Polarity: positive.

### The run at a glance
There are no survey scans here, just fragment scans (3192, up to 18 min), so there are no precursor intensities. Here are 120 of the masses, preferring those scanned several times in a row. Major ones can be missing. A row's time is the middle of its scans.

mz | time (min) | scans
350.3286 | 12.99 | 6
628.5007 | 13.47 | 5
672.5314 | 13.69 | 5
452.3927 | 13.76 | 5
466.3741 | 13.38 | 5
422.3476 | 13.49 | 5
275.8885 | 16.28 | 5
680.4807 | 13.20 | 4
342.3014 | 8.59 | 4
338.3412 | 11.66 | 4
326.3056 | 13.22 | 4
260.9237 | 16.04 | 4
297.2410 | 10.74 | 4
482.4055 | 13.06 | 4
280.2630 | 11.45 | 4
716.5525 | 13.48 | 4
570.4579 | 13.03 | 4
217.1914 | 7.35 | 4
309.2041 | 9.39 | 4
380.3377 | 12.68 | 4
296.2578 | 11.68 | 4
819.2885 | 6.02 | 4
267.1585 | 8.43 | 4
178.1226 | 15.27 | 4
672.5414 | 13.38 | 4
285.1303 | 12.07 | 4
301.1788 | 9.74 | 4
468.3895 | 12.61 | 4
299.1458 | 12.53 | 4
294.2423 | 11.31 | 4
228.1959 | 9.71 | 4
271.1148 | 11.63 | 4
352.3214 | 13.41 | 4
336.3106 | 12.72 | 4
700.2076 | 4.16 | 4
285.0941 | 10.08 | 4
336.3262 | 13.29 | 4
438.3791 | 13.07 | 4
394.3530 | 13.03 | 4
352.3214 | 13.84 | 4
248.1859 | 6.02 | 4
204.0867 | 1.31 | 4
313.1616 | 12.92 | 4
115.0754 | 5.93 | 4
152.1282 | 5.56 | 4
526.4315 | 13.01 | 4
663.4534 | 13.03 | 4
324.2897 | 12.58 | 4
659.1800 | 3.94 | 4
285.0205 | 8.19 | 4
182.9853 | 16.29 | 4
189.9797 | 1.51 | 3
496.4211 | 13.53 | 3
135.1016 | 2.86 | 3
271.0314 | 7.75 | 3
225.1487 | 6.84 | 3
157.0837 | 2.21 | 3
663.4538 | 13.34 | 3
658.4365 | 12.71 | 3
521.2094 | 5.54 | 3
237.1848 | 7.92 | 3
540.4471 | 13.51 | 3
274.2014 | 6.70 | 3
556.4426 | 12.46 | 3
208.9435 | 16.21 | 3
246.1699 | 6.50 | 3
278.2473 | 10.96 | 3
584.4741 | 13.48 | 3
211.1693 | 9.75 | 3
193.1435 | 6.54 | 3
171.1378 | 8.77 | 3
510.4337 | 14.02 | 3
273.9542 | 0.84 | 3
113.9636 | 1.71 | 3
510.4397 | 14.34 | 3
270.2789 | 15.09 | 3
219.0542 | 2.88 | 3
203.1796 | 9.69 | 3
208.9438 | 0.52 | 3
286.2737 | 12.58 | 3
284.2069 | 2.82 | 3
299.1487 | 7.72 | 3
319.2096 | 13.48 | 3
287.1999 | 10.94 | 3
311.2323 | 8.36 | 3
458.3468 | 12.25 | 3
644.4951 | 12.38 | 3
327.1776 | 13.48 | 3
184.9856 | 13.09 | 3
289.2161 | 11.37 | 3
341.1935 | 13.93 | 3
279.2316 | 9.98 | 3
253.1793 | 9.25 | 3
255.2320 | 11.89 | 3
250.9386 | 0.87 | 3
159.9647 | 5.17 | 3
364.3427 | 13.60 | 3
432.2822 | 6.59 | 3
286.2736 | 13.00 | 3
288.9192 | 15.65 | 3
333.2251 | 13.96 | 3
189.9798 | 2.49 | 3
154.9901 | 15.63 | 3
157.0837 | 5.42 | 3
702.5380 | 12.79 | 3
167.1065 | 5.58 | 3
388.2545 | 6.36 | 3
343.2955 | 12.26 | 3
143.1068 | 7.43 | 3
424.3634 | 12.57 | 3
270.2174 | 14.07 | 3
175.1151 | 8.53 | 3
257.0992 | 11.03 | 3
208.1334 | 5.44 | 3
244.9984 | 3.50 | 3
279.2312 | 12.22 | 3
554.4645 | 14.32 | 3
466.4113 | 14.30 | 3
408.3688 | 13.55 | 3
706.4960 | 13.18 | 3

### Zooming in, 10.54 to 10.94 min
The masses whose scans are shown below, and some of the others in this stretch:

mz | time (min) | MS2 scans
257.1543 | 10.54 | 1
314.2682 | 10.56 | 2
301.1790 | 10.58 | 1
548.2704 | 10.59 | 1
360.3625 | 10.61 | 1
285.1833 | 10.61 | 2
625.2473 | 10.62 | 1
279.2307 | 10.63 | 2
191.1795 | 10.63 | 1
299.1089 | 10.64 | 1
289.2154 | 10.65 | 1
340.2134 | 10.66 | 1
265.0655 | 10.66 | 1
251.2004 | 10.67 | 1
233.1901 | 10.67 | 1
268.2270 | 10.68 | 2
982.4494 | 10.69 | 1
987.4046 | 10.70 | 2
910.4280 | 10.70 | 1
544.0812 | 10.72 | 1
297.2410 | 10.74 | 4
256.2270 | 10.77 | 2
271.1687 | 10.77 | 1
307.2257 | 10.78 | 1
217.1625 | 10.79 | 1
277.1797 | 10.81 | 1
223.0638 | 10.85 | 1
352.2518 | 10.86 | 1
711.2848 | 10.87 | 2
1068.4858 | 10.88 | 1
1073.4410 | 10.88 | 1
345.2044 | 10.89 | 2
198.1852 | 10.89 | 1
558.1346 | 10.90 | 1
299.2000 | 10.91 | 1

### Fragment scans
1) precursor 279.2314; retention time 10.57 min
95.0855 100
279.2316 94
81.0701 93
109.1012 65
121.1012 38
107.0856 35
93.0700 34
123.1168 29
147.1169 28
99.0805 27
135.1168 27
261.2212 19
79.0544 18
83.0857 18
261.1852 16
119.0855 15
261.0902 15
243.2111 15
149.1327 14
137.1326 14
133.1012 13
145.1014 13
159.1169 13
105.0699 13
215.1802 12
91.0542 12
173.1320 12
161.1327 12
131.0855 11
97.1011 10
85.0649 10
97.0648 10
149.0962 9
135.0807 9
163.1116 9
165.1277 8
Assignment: Ion formula C18H31O2+; adduct and structure open. Likely class: Fatty Acyls.
Fragment ions: 79.0544 C6H7+ | 81.0701 C6H9+ | 83.0857 C6H11+ | 85.0649 C5H9O+ | 91.0542 C7H7+ | 93.0700 C7H9+ | 95.0855 C7H11+ | 97.0648 C6H9O+ | 97.1011 C7H13+ | 99.0805 C6H11O+ | 105.0699 C8H9+ | 107.0856 C8H11+ | 109.1012 C8H13+ | 119.0855 C9H11+ | 121.1012 C9H13+ | 123.1168 C9H15+ | 131.0855 C10H11+ | 133.1012 C10H13+ | 135.0807 C9H11O+ | 135.1168 C10H15+ | 137.1326 C10H17+ | 145.1014 C11H13+ | 147.1169 C11H15+ | 149.0962 C10H13O+ | 149.1327 C11H17+ | 161.1327 C12H17+ | 163.1116 C11H15O+ | 165.1277 C11H17O+ | 215.1802 C16H23+ | 243.2111 C18H27+ loss of 2 H2O | 261.2212 C18H29O+ loss of H2O | 279.2316 C18H31O2+ (precursor)

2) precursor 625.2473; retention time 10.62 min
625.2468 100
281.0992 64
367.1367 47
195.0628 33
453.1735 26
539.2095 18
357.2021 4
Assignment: Tentatively CC1CC(=O)OC(C)CC(=O)OC(C)CC(=O)OC(C)CC(=O)OC(C)CC(=O)OC(C)CC(=O)OC(C)CC(=O)O1 (C28H42O14, [M+Na]+). Likely class: Carboxylic acids and derivatives.
Ranked candidates for C28H42O14 [M+Na]+: CC1CC(=O)OC(C)CC(=O)OC(C)CC(=O)OC(C)CC(=O)OC(C)CC(=O)OC(C)CC(=O)OC(C)CC(=O)O1 0.59 | CCC1OC(=O)C(CC)OC(=O)C(CC)OC(=O)C(CC)OC(=O)C(CC)OC(=O)C(CC)OC(=O)C(CC)OC1=O 0.06 | none of these 0.35
Fragment ions: 195.0628 C8H12NaO4+ | 281.0992 C12H18NaO6+ | 357.2021 C20H30NaO4+ | 625.2468 C28H42NaO14+ (precursor)

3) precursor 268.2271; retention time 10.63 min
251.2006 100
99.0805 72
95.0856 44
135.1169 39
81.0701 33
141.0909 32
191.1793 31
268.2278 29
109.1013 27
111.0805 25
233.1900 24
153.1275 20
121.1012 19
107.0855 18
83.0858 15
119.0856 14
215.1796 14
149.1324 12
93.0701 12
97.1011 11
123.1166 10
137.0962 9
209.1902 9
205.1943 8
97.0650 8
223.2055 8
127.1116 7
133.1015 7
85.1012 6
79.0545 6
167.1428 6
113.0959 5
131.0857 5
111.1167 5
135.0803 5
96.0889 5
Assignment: Ion formula C16H30NO2+; adduct and structure open.
Fragment ions: 79.0545 C6H7+ | 81.0701 C6H9+ | 83.0858 C6H11+ | 85.1012 C6H13+ | 93.0701 C7H9+ | 95.0856 C7H11+ | 97.0650 C6H9O+ | 97.1011 C7H13+ | 99.0805 C6H11O+ | 107.0855 C8H11+ | 109.1013 C8H13+ | 111.0805 C7H11O+ | 111.1167 C8H15+ | 113.0959 C7H13O+ | 119.0856 C9H11+ | 121.1012 C9H13+ | 123.1166 C9H15+ | 127.1116 C8H15O+ | 131.0857 C10H11+ | 133.1015 C10H13+ | 135.0803 C9H11O+ | 135.1169 C10H15+ | 137.0962 C9H13O+ | 141.0909 C8H13O2+ | 149.1324 C11H17+ | 153.1275 C10H17O+ | 167.1428 C11H19O+ | 191.1793 C14H23+ loss of C2H7NO2 | 205.1943 C15H25+ loss of CH5NO2 | 209.1902 C14H25O+ loss of C2H5NO | 215.1796 C16H23+ loss of 2 H2O + NH3 | 223.2055 C15H27O+ loss of CH3NO | 233.1900 C16H25O+ loss of H2O + NH3 | 251.2006 C16H27O2+ loss of NH3 | 268.2278 C16H30NO2+ (precursor)

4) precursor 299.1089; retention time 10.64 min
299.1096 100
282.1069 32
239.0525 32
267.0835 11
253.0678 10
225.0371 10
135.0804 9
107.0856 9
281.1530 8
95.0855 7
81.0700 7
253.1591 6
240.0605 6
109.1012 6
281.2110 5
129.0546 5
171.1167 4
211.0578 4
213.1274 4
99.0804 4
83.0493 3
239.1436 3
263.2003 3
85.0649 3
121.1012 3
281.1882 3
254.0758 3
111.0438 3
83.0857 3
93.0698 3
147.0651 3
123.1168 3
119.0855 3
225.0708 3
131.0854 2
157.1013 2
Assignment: Neutral losses: CH4O to 267.0835, C2H6O to 253.0678. By mass alone: 171.1167 C13H15+, 157.1013 C12H13+, 131.0854 C10H11+, 121.1012 C9H13+, 119.0855 C9H11+, 109.1012 C8H13+, 107.0856 C8H11+, 95.0855 C7H11+, 93.0698 C7H9+, 83.0857 C6H11+, 83.0493 C5H7O+, 81.0700 C6H9+. Formula candidates: C18H19O2S+ 0.09. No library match.

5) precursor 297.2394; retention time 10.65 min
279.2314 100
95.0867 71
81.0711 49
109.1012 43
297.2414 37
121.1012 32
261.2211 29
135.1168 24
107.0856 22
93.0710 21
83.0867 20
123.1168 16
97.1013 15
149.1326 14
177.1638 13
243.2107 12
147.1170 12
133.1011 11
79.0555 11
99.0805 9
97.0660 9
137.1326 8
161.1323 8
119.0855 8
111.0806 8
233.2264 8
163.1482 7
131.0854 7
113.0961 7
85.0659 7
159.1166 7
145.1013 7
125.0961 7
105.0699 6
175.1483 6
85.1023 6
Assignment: By mass alone: 97.1013 C7H13+. Formula: undetermined. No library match.

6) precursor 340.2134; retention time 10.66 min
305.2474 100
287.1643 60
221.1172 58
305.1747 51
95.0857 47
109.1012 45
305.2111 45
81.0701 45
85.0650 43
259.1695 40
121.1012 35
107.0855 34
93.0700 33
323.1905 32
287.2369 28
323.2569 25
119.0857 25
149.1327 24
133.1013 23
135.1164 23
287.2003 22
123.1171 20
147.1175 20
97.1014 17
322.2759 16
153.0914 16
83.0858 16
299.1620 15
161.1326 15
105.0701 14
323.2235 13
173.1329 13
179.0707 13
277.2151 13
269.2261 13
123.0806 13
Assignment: Ion formula probably C18H30NO5+. A better scan would help confirm this.
Fragment ions: 81.0701 C6H9+ | 83.0858 C6H11+ | 85.0650 C5H9O+ | 93.0700 C7H9+ | 95.0857 C7H11+ | 97.1014 C7H13+ | 105.0701 C8H9+ | 107.0855 C8H11+ | 109.1012 C8H13+ | 119.0857 C9H11+ | 121.1012 C9H13+ | 123.0806 C8H11O+ | 123.1171 C9H15+ | 133.1013 C10H13+ | 135.1164 C10H15+ | 147.1175 C11H15+ | 149.1327 C11H17+ | 153.0914 C9H13O2+ | 161.1326 C12H17+ | 173.1329 C13H17+ | 179.0707 C10H11O3+ | 221.1172 C13H17O3+ | 259.1695 C17H23O2+ | 287.1643 C18H23O3+ loss of 2 H2O + NH3 | 305.1747 C18H25O4+ loss of H2O + NH3

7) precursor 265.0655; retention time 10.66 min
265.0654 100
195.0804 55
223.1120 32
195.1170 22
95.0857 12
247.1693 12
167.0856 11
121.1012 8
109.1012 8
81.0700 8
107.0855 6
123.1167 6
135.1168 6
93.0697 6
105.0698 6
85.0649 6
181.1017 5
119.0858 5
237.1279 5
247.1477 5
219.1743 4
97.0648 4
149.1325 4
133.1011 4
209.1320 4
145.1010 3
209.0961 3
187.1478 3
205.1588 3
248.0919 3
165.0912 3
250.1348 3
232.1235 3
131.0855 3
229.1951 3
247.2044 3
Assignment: Ion formula probably C15H14NaOS+. This ion alone may not settle the call.
Fragment ions: 81.0700 C6H9+ | 85.0649 C5H9O+ | 93.0697 C7H9+ | 95.0857 C7H11+ | 97.0648 C6H9O+ | 105.0698 C8H9+ | 107.0855 C8H11+ | 119.0858 C9H11+ | 131.0855 C10H11+ | 145.1010 C11H13+ | 167.0856 C13H11+ loss of C2H3NaOS | 181.1017 C14H13+ loss of CHNaOS | 195.0804 C14H11O+ loss of CH3NaS | 209.0961 C15H13O+ loss of HNaS | 265.0654 C15H14NaOS+ (precursor)

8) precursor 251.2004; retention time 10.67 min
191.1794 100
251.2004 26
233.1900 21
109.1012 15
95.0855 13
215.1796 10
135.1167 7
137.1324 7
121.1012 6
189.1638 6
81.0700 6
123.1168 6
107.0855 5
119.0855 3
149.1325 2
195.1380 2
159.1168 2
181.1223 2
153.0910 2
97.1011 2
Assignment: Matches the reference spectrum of Sclareolide. Formula C16H26O2, ion [M+H]+, structure CC1(C)CCCC2(C)C1CCC1(C)OC(=O)CC12. Compound class: Naphthofurans.
Fragment ions: 81.0700 C6H9+ | 95.0855 C7H11+ | 97.1011 C7H13+ | 107.0855 C8H11+ | 109.1012 C8H13+ | 119.0855 C9H11+ | 121.1012 C9H13+ | 123.1168 C9H15+ | 135.1167 C10H15+ | 137.1324 C10H17+ | 149.1325 C11H17+ | 153.0910 C9H13O2+ loss of C7H14 | 181.1223 C11H17O2+ loss of C5H10 | 189.1638 C14H21+ loss of C2H6O2 | 191.1794 C14H23+ loss of C2H4O2 | 195.1380 C12H19O2+ loss of C4H8 | 215.1796 C16H23+ loss of 2 H2O | 233.1900 C16H25O+ loss of H2O | 251.2004 C16H27O2+ (precursor)

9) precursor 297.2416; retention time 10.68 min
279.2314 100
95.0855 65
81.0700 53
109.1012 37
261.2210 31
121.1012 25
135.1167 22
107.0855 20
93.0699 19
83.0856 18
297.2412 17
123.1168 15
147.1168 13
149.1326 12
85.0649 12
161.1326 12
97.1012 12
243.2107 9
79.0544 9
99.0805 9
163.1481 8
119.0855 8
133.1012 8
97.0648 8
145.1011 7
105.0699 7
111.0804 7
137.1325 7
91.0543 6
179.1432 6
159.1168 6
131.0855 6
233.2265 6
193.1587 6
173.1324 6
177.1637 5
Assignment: Ion formula C18H33O3+; adduct and structure open.
Fragment ions: 79.0544 C6H7+ | 81.0700 C6H9+ | 83.0856 C6H11+ | 85.0649 C5H9O+ | 91.0543 C7H7+ | 93.0699 C7H9+ | 95.0855 C7H11+ | 97.0648 C6H9O+ | 97.1012 C7H13+ | 99.0805 C6H11O+ | 105.0699 C8H9+ | 107.0855 C8H11+ | 109.1012 C8H13+ | 111.0804 C7H11O+ | 119.0855 C9H11+ | 121.1012 C9H13+ | 123.1168 C9H15+ | 131.0855 C10H11+ | 133.1012 C10H13+ | 135.1167 C10H15+ | 137.1325 C10H17+ | 145.1011 C11H13+ | 147.1168 C11H15+ | 149.1326 C11H17+ | 159.1168 C12H15+ | 161.1326 C12H17+ | 163.1481 C12H19+ | 177.1637 C13H21+ | 179.1432 C12H19O+ | 193.1587 C13H21O+ | 233.2265 C17H29+ loss of CH2O2 + H2O | 243.2107 C18H27+ loss of 3 H2O | 261.2210 C18H29O+ loss of 2 H2O | 279.2314 C18H31O2+ loss of H2O | 297.2412 C18H33O3+ (precursor)

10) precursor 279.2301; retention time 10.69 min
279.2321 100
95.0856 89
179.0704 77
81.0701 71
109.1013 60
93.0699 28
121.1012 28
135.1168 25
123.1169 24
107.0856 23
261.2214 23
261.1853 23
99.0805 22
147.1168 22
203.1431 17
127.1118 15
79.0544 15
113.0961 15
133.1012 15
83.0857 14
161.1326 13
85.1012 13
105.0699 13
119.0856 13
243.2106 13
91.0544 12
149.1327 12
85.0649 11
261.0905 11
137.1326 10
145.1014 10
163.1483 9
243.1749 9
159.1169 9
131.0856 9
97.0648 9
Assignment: Likely the lipid FA 18:3 (C18H30O2, [M+H]+).
Fragment ions: 79.0544 C6H7+ | 81.0701 C6H9+ | 83.0857 C6H11+ | 85.0649 C5H9O+ | 85.1012 C6H13+ | 91.0544 C7H7+ | 93.0699 C7H9+ | 95.0856 C7H11+ | 97.0648 C6H9O+ | 99.0805 C6H11O+ | 105.0699 C8H9+ | 107.0856 C8H11+ | 109.1013 C8H13+ | 113.0961 C7H13O+ | 119.0856 C9H11+ | 121.1012 C9H13+ | 123.1169 C9H15+ | 127.1118 C8H15O+ | 131.0856 C10H11+ | 133.1012 C10H13+ | 135.1168 C10H15+ | 137.1326 C10H17+ | 145.1014 C11H13+ | 147.1168 C11H15+ | 149.1327 C11H17+ | 161.1326 C12H17+ | 163.1483 C12H19+ | 243.2106 C18H27+ loss of 2 H2O | 261.2214 C18H29O+ loss of H2O | 279.2321 C18H31O2+ (precursor)

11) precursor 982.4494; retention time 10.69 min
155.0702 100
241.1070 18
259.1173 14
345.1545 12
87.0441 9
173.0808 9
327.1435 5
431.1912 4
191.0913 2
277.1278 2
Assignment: Likely formula C44H68O23 ([M+NH4]+, ion C44H72NO23+).
Ranked candidates for C44H68O23 [M+NH4]+: CC(O)CC(=O)OC(C)CC(=O)OC(C)CC(=O)OC(C)CC(=O)OC(C)CC(=O)OC(C)CC(=O)OC(C)CC(=O)OC(C)CC(=O)OC(C)CC(=O)OC(C)CC(=O)OC(C)CC(=O)O (in silico) 0.20 | none of these 0.80
Fragment ions: 87.0441 C4H7O2+ | 155.0702 C8H11O3+ | 173.0808 C8H13O4+ | 241.1070 C12H17O5+ | 259.1173 C12H19O6+ | 327.1435 C16H23O7+ | 345.1545 C16H25O8+ | 431.1912 C20H31O10+

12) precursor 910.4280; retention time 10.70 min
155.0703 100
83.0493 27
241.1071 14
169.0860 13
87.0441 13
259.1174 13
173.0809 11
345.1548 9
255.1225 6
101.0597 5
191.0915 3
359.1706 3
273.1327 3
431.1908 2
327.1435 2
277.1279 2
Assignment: Ion formula probably C41H68NO21+.
Fragment ions: 83.0493 C5H7O+ | 87.0441 C4H7O2+ | 101.0597 C5H9O2+ | 155.0703 C8H11O3+ | 169.0860 C9H13O3+ | 173.0809 C8H13O4+ | 241.1071 C12H17O5+ | 255.1225 C13H19O5+ | 259.1174 C12H19O6+ | 345.1548 C16H25O8+

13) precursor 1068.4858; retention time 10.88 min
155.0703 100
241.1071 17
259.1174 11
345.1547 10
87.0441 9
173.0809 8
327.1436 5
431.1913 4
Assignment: Likely formula C48H74O25 ([M+NH4]+, ion C48H78NO25+). Likely class: Carboxylic acids and derivatives.
Ranked candidates for C48H74O25 [M+NH4]+: CC(O)CC(=O)OC(C)CC(=O)OC(C)CC(=O)OC(C)CC(=O)OC(C)CC(=O)OC(C)CC(=O)OC(C)CC(=O)OC(C)CC(=O)OC(C)CC(=O)OC(C)CC(=O)OC(C)CC(=O)OC(C)CC(=O)O (in silico) 0.21 | none of these 0.79
Fragment ions: 87.0441 C4H7O2+ | 155.0703 C8H11O3+ | 173.0809 C8H13O4+ | 241.1071 C12H17O5+ | 259.1174 C12H19O6+ | 327.1436 C16H23O7+ | 345.1547 C16H25O8+

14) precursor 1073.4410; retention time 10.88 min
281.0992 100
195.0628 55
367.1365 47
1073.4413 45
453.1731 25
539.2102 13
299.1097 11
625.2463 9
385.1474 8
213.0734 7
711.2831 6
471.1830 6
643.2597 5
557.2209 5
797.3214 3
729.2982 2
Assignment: Comes out with scan 13, and together they fit one molecule, C48H74O25, as [M+NH4]+ there and [M+Na]+ here. That would make the ion C48H74NaO25+.
Ranked candidates for C48H74O25 [M+Na]+: CC(O)CC(=O)OC(C)CC(=O)OC(C)CC(=O)OC(C)CC(=O)OC(C)CC(=O)OC(C)CC(=O)OC(C)CC(=O)OC(C)CC(=O)OC(C)CC(=O)OC(C)CC(=O)OC(C)CC(=O)OC(C)CC(=O)O (in silico) 0.22 | none of these 0.78
Fragment ions: 195.0628 C8H12NaO4+ | 213.0734 C8H14NaO5+ | 281.0992 C12H18NaO6+ | 299.1097 C12H20NaO7+ | 367.1365 C16H24NaO8+ | 1073.4413 C48H74NaO25+ (precursor)

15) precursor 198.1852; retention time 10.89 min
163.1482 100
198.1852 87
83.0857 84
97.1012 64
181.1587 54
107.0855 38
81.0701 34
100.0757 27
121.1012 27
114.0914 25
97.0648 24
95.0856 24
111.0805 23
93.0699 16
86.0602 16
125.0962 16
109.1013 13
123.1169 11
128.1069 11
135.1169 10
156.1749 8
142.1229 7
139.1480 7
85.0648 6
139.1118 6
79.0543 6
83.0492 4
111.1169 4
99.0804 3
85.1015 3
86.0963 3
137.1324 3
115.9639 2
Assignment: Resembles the [M+H-H2O]+ spectrum of 3-hydroxylauric acid (CCCCCCCCCC(O)CC(=O)O, m/z 199.1693); the precursor differs by +HN -O. Ion formula C12H24NO+. Suggests O replaced by NH (such as acid to amide).
Fragment ions: 79.0543 C6H7+ | 81.0701 C6H9+ | 83.0492 C5H7O+ | 83.0857 C6H11+ | 85.0648 C5H9O+ | 85.1015 C6H13+ | 86.0602 C4H8NO+ | 93.0699 C7H9+ | 95.0856 C7H11+ | 97.0648 C6H9O+ | 97.1012 C7H13+ | 99.0804 C6H11O+ loss of C6H13N | 100.0757 C5H10NO+ loss of C7H14 | 107.0855 C8H11+ | 109.1013 C8H13+ loss of C4H11NO | 111.0805 C7H11O+ loss of C5H13N | 111.1169 C8H15+ loss of C4H9NO | 114.0914 C6H12NO+ loss of C6H12 | 121.1012 C9H13+ | 123.1169 C9H15+ loss of C3H9NO | 125.0962 C8H13O+ loss of C4H11N | 128.1069 C7H14NO+ loss of C5H10 | 135.1169 C10H15+ | 137.1324 C10H17+ loss of C2H7NO | 139.1118 C9H15O+ loss of C3H9N | 139.1480 C10H19+ loss of C2H5NO | 142.1229 C8H16NO+ loss of C4H8 | 163.1482 C12H19+ loss of H2O + NH3 | 181.1587 C12H21O+ loss of NH3 | 198.1852 C12H24NO+ (precursor)

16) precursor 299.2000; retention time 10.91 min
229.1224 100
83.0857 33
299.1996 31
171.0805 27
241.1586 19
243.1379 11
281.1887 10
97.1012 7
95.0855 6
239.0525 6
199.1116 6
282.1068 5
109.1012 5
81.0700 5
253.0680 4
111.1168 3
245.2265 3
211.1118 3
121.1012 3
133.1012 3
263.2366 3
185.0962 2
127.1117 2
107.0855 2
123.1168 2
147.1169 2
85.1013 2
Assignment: Ion formula C20H27O2+; adduct and structure open.
Fragment ions: 81.0700 C6H9+ | 83.0857 C6H11+ | 95.0855 C7H11+ | 97.1012 C7H13+ | 109.1012 C8H13+ | 171.0805 C12H11O+ | 199.1116 C14H15O+ | 229.1224 C15H17O2+ loss of C5H10 | 241.1586 C17H21O+ loss of C3H6O | 243.1379 C16H19O2+ loss of C4H8 | 281.1887 C20H25O+ loss of H2O | 299.1996 C20H27O2+ (precursor)

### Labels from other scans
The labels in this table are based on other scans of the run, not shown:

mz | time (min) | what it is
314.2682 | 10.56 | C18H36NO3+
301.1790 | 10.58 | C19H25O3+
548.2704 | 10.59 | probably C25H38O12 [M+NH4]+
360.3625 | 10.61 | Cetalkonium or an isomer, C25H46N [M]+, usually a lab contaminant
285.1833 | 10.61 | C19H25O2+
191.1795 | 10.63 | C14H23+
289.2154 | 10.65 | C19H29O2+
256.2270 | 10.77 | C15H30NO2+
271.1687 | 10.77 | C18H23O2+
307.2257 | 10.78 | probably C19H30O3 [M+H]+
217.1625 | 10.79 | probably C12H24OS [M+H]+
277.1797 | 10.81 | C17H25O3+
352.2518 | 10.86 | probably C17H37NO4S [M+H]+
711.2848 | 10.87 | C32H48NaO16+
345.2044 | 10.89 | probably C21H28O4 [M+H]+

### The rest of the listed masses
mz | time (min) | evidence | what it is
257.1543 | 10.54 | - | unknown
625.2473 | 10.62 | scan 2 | tentatively CC1CC(=O)OC(C)CC(=O)OC(C)CC(=O)OC(C)CC(=O)OC(C)CC(=O)OC(C)CC(=O)OC(C)CC(=O)O1, C28H42O14 [M+Na]+, usually a lab contaminant
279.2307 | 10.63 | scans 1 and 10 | likely FA 18:3, C18H30O2 [M+H]+
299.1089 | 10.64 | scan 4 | unknown
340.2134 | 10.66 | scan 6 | tentatively C18H30NO5+
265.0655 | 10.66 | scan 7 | tentatively C15H14NaOS+
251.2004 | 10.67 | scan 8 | putatively Sclareolide, C16H26O2 [M+H]+
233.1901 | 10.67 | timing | probably [M+H-H2O]+ of the molecule that gives 251.2004 (putatively Sclareolide)
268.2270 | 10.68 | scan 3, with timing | probably [M+NH4]+ of the molecule that gives 251.2004 (putatively Sclareolide)
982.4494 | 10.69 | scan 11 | probably C44H68O23 [M+NH4]+
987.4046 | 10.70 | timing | probably [M+Na]+ of the molecule that gives 982.4494 (C44H68O23)
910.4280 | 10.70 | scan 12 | tentatively C41H68NO21+
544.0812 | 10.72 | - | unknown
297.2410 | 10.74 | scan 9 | C18H33O3+
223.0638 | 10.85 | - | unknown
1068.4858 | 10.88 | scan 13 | probably C48H74O25 [M+NH4]+
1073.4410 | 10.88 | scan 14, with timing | probably [M+Na]+ of the molecule that gives 1068.4858 (C48H74O25)
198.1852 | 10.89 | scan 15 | C12H24NO+
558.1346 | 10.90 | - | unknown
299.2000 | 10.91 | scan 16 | C20H27O2+

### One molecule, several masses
- At 10.67 min, 3 masses probably come from one molecule, putatively Sclareolide (C16H26O2): 251.2004 [M+H]+, 268.2270 [M+NH4]+ and 233.1901 [M+H-H2O]+.
- At 10.69 min, 2 masses probably come from one molecule, C44H68O23: 982.4494 [M+NH4]+ and 987.4046 [M+Na]+.
- At 10.88 min, 2 masses probably come from one molecule, C48H74O25: 1068.4858 [M+NH4]+ and 1073.4410 [M+Na]+.